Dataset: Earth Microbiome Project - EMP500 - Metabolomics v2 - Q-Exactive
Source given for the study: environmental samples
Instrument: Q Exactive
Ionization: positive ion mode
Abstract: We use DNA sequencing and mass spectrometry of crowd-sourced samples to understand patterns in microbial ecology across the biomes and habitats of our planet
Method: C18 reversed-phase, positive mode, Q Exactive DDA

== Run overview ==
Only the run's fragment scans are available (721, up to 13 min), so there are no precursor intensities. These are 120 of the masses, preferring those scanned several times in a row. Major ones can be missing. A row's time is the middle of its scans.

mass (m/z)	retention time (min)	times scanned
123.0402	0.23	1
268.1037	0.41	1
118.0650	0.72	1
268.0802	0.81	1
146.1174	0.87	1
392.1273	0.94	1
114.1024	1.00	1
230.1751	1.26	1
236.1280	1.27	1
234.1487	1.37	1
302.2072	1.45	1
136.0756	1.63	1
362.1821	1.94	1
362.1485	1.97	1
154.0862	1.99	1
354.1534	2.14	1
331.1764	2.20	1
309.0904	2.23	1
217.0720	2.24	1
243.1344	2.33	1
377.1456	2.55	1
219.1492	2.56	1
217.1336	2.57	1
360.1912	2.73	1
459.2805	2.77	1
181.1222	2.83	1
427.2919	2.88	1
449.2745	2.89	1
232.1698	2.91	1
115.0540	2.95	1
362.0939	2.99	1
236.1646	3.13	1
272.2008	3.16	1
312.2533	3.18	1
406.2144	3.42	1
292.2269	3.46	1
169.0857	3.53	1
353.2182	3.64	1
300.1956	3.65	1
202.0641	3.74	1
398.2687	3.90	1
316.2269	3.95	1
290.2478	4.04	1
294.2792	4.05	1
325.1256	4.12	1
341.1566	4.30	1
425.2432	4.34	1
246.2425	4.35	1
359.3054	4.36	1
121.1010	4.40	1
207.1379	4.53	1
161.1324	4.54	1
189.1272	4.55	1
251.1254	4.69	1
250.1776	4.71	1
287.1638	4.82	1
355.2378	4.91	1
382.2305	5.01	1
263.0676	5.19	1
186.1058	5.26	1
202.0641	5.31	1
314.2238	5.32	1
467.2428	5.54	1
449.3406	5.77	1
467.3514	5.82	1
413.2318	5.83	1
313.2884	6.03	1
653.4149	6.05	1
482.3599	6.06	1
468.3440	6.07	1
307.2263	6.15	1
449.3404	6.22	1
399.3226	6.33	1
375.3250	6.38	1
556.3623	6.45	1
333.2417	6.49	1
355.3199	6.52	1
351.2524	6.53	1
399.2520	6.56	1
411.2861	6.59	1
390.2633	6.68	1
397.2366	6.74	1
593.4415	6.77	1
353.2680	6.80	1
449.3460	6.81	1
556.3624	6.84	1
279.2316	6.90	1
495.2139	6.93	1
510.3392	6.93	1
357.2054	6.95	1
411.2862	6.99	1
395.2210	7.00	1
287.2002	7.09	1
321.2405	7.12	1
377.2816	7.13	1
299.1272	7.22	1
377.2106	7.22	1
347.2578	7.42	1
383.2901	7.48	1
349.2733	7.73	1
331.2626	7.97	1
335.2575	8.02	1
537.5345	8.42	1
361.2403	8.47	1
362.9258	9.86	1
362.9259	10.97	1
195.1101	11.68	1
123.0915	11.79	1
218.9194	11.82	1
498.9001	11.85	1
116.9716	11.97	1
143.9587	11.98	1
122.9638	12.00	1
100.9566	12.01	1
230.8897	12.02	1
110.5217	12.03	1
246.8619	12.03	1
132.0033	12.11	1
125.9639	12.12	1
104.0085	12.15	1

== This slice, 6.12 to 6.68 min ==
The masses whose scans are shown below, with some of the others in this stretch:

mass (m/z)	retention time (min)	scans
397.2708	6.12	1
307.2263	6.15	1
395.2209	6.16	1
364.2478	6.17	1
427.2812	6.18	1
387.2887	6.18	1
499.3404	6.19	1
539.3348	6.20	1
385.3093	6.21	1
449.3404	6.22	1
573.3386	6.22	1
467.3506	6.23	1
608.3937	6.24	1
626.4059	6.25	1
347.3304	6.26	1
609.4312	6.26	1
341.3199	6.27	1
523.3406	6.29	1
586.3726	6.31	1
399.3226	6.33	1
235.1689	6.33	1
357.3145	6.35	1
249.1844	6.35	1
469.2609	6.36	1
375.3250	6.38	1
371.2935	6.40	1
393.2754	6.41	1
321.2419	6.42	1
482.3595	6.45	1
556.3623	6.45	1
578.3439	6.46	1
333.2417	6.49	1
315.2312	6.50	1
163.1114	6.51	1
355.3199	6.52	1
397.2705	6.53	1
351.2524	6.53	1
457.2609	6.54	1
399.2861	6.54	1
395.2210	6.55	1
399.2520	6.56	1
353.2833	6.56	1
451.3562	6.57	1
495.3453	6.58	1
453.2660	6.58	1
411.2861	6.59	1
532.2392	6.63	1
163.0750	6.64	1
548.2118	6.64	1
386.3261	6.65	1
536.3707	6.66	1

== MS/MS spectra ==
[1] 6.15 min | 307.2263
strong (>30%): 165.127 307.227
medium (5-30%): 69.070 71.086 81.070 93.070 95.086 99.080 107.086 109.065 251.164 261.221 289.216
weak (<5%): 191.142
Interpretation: Ion formula C19H31O3+; adduct and structure open. (p = 1.00).
Peak assignments: 69.070 C5H9+; 71.086 C5H11+; 81.070 C6H9+; 93.070 C7H9+; 95.086 C7H11+; 99.080 C6H11O+; 107.086 C8H11+; 109.065 C7H9O+; 165.127 C11H17O+; 191.142 C13H19O+; 251.164 C15H23O3+ (loss of C4H8); 261.221 C18H29O+ (loss of CH2O2); 289.216 C19H29O2+ (loss of H2O); 307.227 precursor
Structure candidates for C19H30O3 [M+H]+, most likely first: 9-(3-methyl-5-pentylfuran-2-yl)non-8-enoic acid, CCCCCc1cc(C)c(C=CCCCCCCC(=O)O)o1: 0.17; not listed: 0.83

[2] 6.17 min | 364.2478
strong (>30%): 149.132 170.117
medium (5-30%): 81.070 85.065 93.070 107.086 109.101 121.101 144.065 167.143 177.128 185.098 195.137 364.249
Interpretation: Ion formula C21H34NO4+; adduct and structure open. (p = 0.98). Class: Carboxylic acids and derivatives.
Peak assignments: 81.070 C6H9+; 85.065 C5H9O+; 93.070 C7H9+; 107.086 C8H11+; 109.101 C8H13+; 121.101 C9H13+; 144.065 C6H10NO3+; 149.132 C11H17+; 167.143 C11H19O+; 170.117 C9H16NO2+; 177.128 C12H17O+; 195.137 C12H19O2+; 364.249 precursor

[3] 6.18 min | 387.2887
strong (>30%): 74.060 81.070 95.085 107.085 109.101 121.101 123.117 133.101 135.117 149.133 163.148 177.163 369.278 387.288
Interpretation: Ion formula C25H39O3+; adduct and structure open. (p = 1.00). Class: Prenol lipids.
Peak assignments: 81.070 C6H9+; 95.085 C7H11+; 107.085 C8H11+; 109.101 C8H13+; 121.101 C9H13+; 123.117 C9H15+; 133.101 C10H13+; 135.117 C10H15+; 149.133 C11H17+; 163.148 C12H19+; 177.163 C13H21+; 369.278 C25H37O2+ (loss of H2O); 387.288 precursor

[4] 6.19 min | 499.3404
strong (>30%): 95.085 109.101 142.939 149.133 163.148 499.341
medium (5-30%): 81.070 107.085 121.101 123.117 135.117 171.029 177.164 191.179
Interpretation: Tentative composition C31H47O5+. (p = 0.86).
Peak assignments: 81.070 C6H9+; 95.085 C7H11+; 107.085 C8H11+; 109.101 C8H13+; 121.101 C9H13+; 123.117 C9H15+; 135.117 C10H15+; 149.133 C11H17+; 163.148 C12H19+; 171.029 C7H7O5+; 177.164 C13H21+; 191.179 C14H23+; 499.341 precursor

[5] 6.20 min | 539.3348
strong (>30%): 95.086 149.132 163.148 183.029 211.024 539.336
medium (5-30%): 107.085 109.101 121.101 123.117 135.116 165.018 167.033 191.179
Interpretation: Tentative formulas, best first: C26H52O9P+ 0.72; C33H47O6+ 0.17. If right, neutral C26H51O9P, [M+H]+. Under C26H52O9P+: assigned ions: 211.024 C9H7O6+, 191.179 C14H23+, 183.029 C8H7O5+, 167.033 C8H7O4+, 165.018 C8H5O4+, 163.148 C12H19+, 149.132 C11H17+, 135.116 C10H15+, 123.117 C9H15+, 121.101 C9H13+, 109.101 C8H13+, 107.085 C8H11+, 95.086 C7H11+.

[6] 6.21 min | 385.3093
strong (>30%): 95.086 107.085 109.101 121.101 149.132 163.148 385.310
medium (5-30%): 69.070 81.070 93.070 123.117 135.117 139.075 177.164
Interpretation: Ion formula C26H41O2+; adduct and structure open. (p = 1.00). Class: Steroids and steroid derivatives.
Peak assignments: 69.070 C5H9+; 81.070 C6H9+; 93.070 C7H9+; 95.086 C7H11+; 107.085 C8H11+; 109.101 C8H13+; 121.101 C9H13+; 123.117 C9H15+; 135.117 C10H15+; 139.075 C8H11O2+; 149.132 C11H17+; 163.148 C12H19+; 177.164 C13H21+; 385.310 precursor

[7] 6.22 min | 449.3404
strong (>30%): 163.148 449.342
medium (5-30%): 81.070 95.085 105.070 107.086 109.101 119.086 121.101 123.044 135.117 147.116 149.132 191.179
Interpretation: Tentative composition C31H45O2+. (p = 0.89). Class: Prenol lipids.
Peak assignments: 81.070 C6H9+; 95.085 C7H11+; 105.070 C8H9+; 107.086 C8H11+; 109.101 C8H13+; 119.086 C9H11+; 121.101 C9H13+; 123.044 C7H7O2+; 135.117 C10H15+; 147.116 C11H15+; 149.132 C11H17+; 163.148 C12H19+; 191.179 C14H23+; 449.342 precursor

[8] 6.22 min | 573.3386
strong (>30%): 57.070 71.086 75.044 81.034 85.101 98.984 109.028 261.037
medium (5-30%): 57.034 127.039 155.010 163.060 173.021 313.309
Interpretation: A weak lead: LPI O-17:0, C26H53O11P, [M+H]+. (p = 0.73).
Peak assignments: 57.034 C3H5O+; 57.070 C4H9+; 71.086 C5H11+; 75.044 C3H7O2+; 81.034 C5H5O+; 85.101 C6H13+; 98.984 H4O4P+; 109.028 C6H5O2+; 127.039 C6H7O3+; 155.010 C3H8O5P+; 163.060 C6H11O5+; 173.021 C3H10O6P+; 261.037 C6H14O9P+; 313.309 C20H41O2+

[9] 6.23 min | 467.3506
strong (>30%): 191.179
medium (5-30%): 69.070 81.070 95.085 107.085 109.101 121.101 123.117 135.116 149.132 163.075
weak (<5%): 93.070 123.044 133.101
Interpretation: Ion formula C31H47O3+; adduct and structure open. (p = 1.00). Class: Prenol lipids.
Peak assignments: 69.070 C5H9+; 81.070 C6H9+; 93.070 C7H9+; 95.085 C7H11+; 107.085 C8H11+; 109.101 C8H13+; 121.101 C9H13+; 123.044 C7H7O2+; 123.117 C9H15+; 133.101 C10H13+; 135.116 C10H15+; 149.132 C11H17+; 163.075 C10H11O2+; 191.179 C14H23+
Structure candidates for C31H46O3 [M+H]+, most likely first: CC(=CCC1=CC(=O)C=CC1=O)CCCC(C)C(O)CC1C(C)=CCC2C(C)(C)CCCC12C: 0.38; CC1=CCC2C(C)(C)CCCC2(C)C1CC(O)C(C)CCCC1(C)C=Cc2cc(O)ccc2O1: 0.04; not listed: 0.58

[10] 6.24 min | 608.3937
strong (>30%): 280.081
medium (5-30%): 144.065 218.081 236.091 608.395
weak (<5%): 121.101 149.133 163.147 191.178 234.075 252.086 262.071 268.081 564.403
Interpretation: Tentative formulas, best first: C37H54NO6+ 0.68. Under C37H54NO6+: peaks explained: 564.403 C36H54NO4+, 280.081 C13H14NO6+, 236.091 C12H14NO4+, 218.081 C12H12NO3+, 144.065 C6H10NO3+.

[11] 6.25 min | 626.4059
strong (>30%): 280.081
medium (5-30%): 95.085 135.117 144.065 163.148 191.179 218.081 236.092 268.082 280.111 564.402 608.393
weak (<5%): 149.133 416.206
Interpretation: Tentative composition C37H56NO7+. (p = 0.65).
Peak assignments: 95.085 C7H11+; 135.117 C10H15+; 144.065 C6H10NO3+; 149.133 C11H17+; 163.148 C12H19+; 191.179 C14H23+; 218.081 C12H12NO3+; 236.092 C12H14NO4+; 268.082 C12H14NO6+; 280.081 C13H14NO6+; 280.111 C21H14N+; 416.206 C23H30NO6+; 608.393 C37H54NO6+ (loss of H2O)

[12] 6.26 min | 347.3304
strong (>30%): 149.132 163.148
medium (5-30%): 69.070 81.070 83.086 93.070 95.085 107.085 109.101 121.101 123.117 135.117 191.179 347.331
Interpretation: Ion formula C24H43O+; adduct and structure open. (p = 0.91).
Peak assignments: 69.070 C5H9+; 81.070 C6H9+; 83.086 C6H11+; 93.070 C7H9+; 95.085 C7H11+; 107.085 C8H11+; 109.101 C8H13+; 121.101 C9H13+; 123.117 C9H15+; 135.117 C10H15+; 149.132 C11H17+; 163.148 C12H19+; 191.179 C14H23+; 347.331 precursor

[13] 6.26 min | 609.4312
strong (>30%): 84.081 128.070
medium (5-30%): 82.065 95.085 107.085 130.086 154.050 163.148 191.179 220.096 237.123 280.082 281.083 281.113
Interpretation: Low-mass fragments fit 163.148 C12H19+, 154.050 C7H8NO3+, 130.086 C6H12NO2+, 128.070 C6H10NO2+, 107.085 C8H11+, 95.085 C7H11+, 84.081 C5H10N+, 82.065 C5H8N+. Tentative formulas, best first: C30H61N2O10+ 0.16.

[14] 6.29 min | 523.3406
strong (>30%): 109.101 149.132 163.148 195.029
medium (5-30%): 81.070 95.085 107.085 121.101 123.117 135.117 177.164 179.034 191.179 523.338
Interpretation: Tentative formulas, best first: C33H47O5+ 0.75. Under C33H47O5+: assigned ions: 195.029 C9H7O5+, 191.179 C14H23+, 179.034 C9H7O4+, 177.164 C13H21+, 163.148 C12H19+, 149.132 C11H17+, 135.117 C10H15+, 123.117 C9H15+, 121.101 C9H13+, 109.101 C8H13+, 107.085 C8H11+, 95.085 C7H11+, 81.070 C6H9+.

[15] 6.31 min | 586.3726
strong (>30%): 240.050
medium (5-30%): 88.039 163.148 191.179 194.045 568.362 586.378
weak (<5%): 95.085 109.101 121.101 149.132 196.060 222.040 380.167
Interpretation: Tentative formulas, best first: C34H52NO7+ 0.62; C27H57NO10P+ 0.28. If right, neutral C34H51NO7, [M+H]+. Under C34H52NO7+: assigned product ions: 568.362 C34H50NO6+, 240.050 C10H10NO6+, 194.045 C9H8NO4+, 191.179 C14H23+, 163.148 C12H19+, 95.085 C7H11+, 88.039 C3H6NO2+.

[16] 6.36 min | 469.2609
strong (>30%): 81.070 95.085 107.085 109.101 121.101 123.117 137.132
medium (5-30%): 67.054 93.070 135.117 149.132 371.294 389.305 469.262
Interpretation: Neutral losses: SO3 to 389.305. Tentative formulas, best first: C25H41O6S+ 0.74. Under C25H41O6S+: fragments: 389.305 C25H41O3+, 371.294 C25H39O2+, 149.132 C11H17+, 137.132 C10H17+, 135.117 C10H15+, 123.117 C9H15+, 121.101 C9H13+, 109.101 C8H13+, 107.085 C8H11+, 95.085 C7H11+, 93.070 C7H9+, 81.070 C6H9+, 67.054 C5H7+.

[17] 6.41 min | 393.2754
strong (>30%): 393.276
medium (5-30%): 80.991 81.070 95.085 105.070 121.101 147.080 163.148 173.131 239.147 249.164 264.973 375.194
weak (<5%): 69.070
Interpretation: Tentative composition C25H38NaO2+. This ion alone may not settle the call. (p = 0.72).
Peak assignments: 69.070 C5H9+; 81.070 C6H9+; 95.085 C7H11+; 105.070 C8H9+; 121.101 C9H13+; 147.080 C10H11O+; 163.148 C12H19+; 393.276 precursor

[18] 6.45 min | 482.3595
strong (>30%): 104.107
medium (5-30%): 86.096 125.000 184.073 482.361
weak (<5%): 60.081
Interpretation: C24H52NO6P, seen as [M+H]+: LPC O-16:0.
Peak assignments: 60.081 C3H10N+; 86.096 C5H12N+; 104.107 C5H14NO+; 125.000 C2H6O4P+; 184.073 C5H15NO4P+; 482.361 precursor

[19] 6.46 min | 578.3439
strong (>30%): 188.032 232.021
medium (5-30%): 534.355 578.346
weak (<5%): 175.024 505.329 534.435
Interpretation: Neutral losses: CO2 to 534.355. Tentative formulas, best first: C28H53NO9P+ 0.53. If right, neutral C28H52NO9P, [M+H]+. Under C28H53NO9P+: fragments: 534.355 C27H53NO7P+, 232.021 C4H11NO8P+, 188.032 C3H11NO6P+.

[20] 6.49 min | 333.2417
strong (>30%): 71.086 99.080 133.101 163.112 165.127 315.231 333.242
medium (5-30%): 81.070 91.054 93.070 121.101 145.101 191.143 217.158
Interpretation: Ion formula C21H33O3+; adduct and structure open. (p = 1.00).
Peak assignments: 71.086 C5H11+; 81.070 C6H9+; 91.054 C7H7+; 93.070 C7H9+; 99.080 C6H11O+; 121.101 C9H13+; 133.101 C10H13+; 145.101 C11H13+; 163.112 C11H15O+; 165.127 C11H17O+; 191.143 C13H19O+; 217.158 C15H21O+; 315.231 C21H31O2+ (loss of H2O); 333.242 precursor

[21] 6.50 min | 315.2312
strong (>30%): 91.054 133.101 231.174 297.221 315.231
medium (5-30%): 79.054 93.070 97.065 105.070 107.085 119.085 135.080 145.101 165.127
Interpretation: Ion formula C21H31O2+; adduct and structure open. (p = 0.99).
Peak assignments: 79.054 C6H7+; 91.054 C7H7+; 93.070 C7H9+; 97.065 C6H9O+; 105.070 C8H9+; 107.085 C8H11+; 119.085 C9H11+; 133.101 C10H13+; 135.080 C9H11O+; 145.101 C11H13+; 165.127 C11H17O+; 231.174 C16H23O+ (loss of C5H8O); 297.221 C21H29O+ (loss of H2O); 315.231 precursor

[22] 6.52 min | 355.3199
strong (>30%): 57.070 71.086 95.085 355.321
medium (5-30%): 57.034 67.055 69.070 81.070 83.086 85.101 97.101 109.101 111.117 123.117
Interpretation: C22H43O3+; most likely C22H44O4 as [M+H-H2O]+. No structure assigned. (p = 0.73). Class: Glycerolipids.
Peak assignments: 57.034 C3H5O+; 57.070 C4H9+; 67.055 C5H7+; 69.070 C5H9+; 71.086 C5H11+; 81.070 C6H9+; 83.086 C6H11+; 85.101 C6H13+; 95.085 C7H11+; 97.101 C7H13+; 109.101 C8H13+; 111.117 C8H15+; 123.117 C9H15+; 355.321 precursor

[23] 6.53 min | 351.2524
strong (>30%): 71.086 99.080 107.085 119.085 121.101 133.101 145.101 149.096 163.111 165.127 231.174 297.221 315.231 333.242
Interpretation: Ion formula C21H35O4+; adduct and structure open. (p = 1.00).
Peak assignments: 71.086 C5H11+; 99.080 C6H11O+; 107.085 C8H11+; 119.085 C9H11+; 121.101 C9H13+; 133.101 C10H13+; 145.101 C11H13+; 149.096 C10H13O+; 163.111 C11H15O+; 165.127 C11H17O+; 231.174 C16H23O+; 297.221 C21H29O+ (loss of 3 H2O); 315.231 C21H31O2+ (loss of 2 H2O); 333.242 C21H33O3+ (loss of H2O)

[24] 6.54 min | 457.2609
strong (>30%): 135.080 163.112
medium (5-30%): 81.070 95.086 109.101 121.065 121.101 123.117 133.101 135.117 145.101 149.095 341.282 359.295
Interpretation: Tentative formulas, best first: C24H41O6S+ 0.76. Under C24H41O6S+: assigned product ions: 359.295 C24H39O2+, 163.112 C11H15O+, 149.095 C10H13O+, 145.101 C11H13+, 135.117 C10H15+, 135.080 C9H11O+, 133.101 C10H13+, 123.117 C9H15+, 121.101 C9H13+, 121.065 C8H9O+, 109.101 C8H13+, 95.086 C7H11+, 81.070 C6H9+.

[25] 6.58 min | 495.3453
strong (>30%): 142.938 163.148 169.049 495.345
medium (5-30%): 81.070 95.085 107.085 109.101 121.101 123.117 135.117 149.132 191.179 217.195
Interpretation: Tentative composition C32H47O4+. (p = 0.66).
Peak assignments: 81.070 C6H9+; 95.085 C7H11+; 107.085 C8H11+; 109.101 C8H13+; 121.101 C9H13+; 123.117 C9H15+; 135.117 C10H15+; 149.132 C11H17+; 163.148 C12H19+; 169.049 C8H9O4+; 191.179 C14H23+; 217.195 C16H25+; 495.345 precursor

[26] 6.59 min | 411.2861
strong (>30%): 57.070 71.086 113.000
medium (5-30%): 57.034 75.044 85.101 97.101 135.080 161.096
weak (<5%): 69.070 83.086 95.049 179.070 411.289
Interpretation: Tentatively mlpa(O-16:0), CCCCCCCCCCCCCCCCOCC(O)COP(=O)(O)OC or a related isomer (C20H43O6P, [M+H]+). (p = 0.61).
Peak assignments: 57.034 C3H5O+; 57.070 C4H9+; 69.070 C5H9+; 71.086 C5H11+; 75.044 C3H7O2+; 83.086 C6H11+; 85.101 C6H13+; 95.049 C6H7O+; 97.101 C7H13+; 113.000 CH6O4P+; 135.080 C9H11O+; 161.096 C11H13O+; 411.289 precursor

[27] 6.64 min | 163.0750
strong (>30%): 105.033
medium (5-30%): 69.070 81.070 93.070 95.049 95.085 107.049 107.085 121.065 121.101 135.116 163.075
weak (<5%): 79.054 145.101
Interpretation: Ion formula C10H11O2+; adduct and structure open. (p = 1.00).
Peak assignments: 81.070 C6H9+ (loss of C4H2O2); 93.070 C7H9+ (loss of C3H2O2); 95.049 C6H7O+ (loss of C4H4O); 105.033 C7H5O+ (loss of C3H6O); 107.049 C7H7O+ (loss of C3H4O); 107.085 C8H11+ (loss of C2O2); 121.065 C8H9O+ (loss of C2H2O); 163.075 precursor

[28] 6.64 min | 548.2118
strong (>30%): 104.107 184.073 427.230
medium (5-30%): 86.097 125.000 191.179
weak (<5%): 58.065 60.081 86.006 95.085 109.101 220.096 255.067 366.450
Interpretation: Low-mass fragments fit 104.107 C5H14NO+, 86.097 C5H12N+.

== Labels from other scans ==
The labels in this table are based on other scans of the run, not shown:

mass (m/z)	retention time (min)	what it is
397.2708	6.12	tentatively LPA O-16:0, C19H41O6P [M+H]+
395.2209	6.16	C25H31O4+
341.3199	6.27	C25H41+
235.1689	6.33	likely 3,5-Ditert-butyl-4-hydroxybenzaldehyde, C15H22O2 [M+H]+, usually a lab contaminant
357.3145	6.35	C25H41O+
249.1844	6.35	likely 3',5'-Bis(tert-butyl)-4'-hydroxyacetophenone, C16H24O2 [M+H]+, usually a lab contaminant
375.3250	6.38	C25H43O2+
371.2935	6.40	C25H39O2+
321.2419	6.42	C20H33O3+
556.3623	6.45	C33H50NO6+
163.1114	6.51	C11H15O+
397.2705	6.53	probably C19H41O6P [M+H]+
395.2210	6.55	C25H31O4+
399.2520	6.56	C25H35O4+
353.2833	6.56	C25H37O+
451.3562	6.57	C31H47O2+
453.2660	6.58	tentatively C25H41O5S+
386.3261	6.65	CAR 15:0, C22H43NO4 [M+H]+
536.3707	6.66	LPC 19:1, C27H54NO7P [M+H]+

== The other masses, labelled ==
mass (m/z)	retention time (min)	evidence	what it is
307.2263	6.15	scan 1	C19H31O3+
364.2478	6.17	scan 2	C21H34NO4+
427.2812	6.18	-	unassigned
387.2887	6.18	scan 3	C25H39O3+
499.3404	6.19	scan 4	tentatively C31H47O5+
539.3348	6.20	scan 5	unassigned
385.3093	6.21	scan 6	C26H41O2+
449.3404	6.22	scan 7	tentatively C31H45O2+
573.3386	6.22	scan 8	tentatively LPI O-17:0, C26H53O11P [M+H]+
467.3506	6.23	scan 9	C31H47O3+
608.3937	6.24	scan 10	unassigned
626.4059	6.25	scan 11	tentatively C37H56NO7+
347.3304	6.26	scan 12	C24H43O+
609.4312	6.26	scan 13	unassigned
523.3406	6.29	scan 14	unassigned
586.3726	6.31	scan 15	unassigned
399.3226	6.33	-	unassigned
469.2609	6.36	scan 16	unassigned
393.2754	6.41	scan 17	tentatively C25H38NaO2+
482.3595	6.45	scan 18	putatively LPC O-16:0, C24H52NO6P [M+H]+
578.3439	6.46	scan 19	unassigned
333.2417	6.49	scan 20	C21H33O3+
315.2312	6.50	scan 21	C21H31O2+
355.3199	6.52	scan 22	probably C22H44O4 [M+H-H2O]+
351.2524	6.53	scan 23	C21H35O4+
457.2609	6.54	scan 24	unassigned
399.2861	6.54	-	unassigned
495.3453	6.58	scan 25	tentatively C32H47O4+
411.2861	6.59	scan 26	tentatively mlpa(O-16:0) or an isomer, C20H43O6P [M+H]+
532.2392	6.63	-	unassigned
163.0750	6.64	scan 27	C10H11O2+
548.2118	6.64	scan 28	unassigned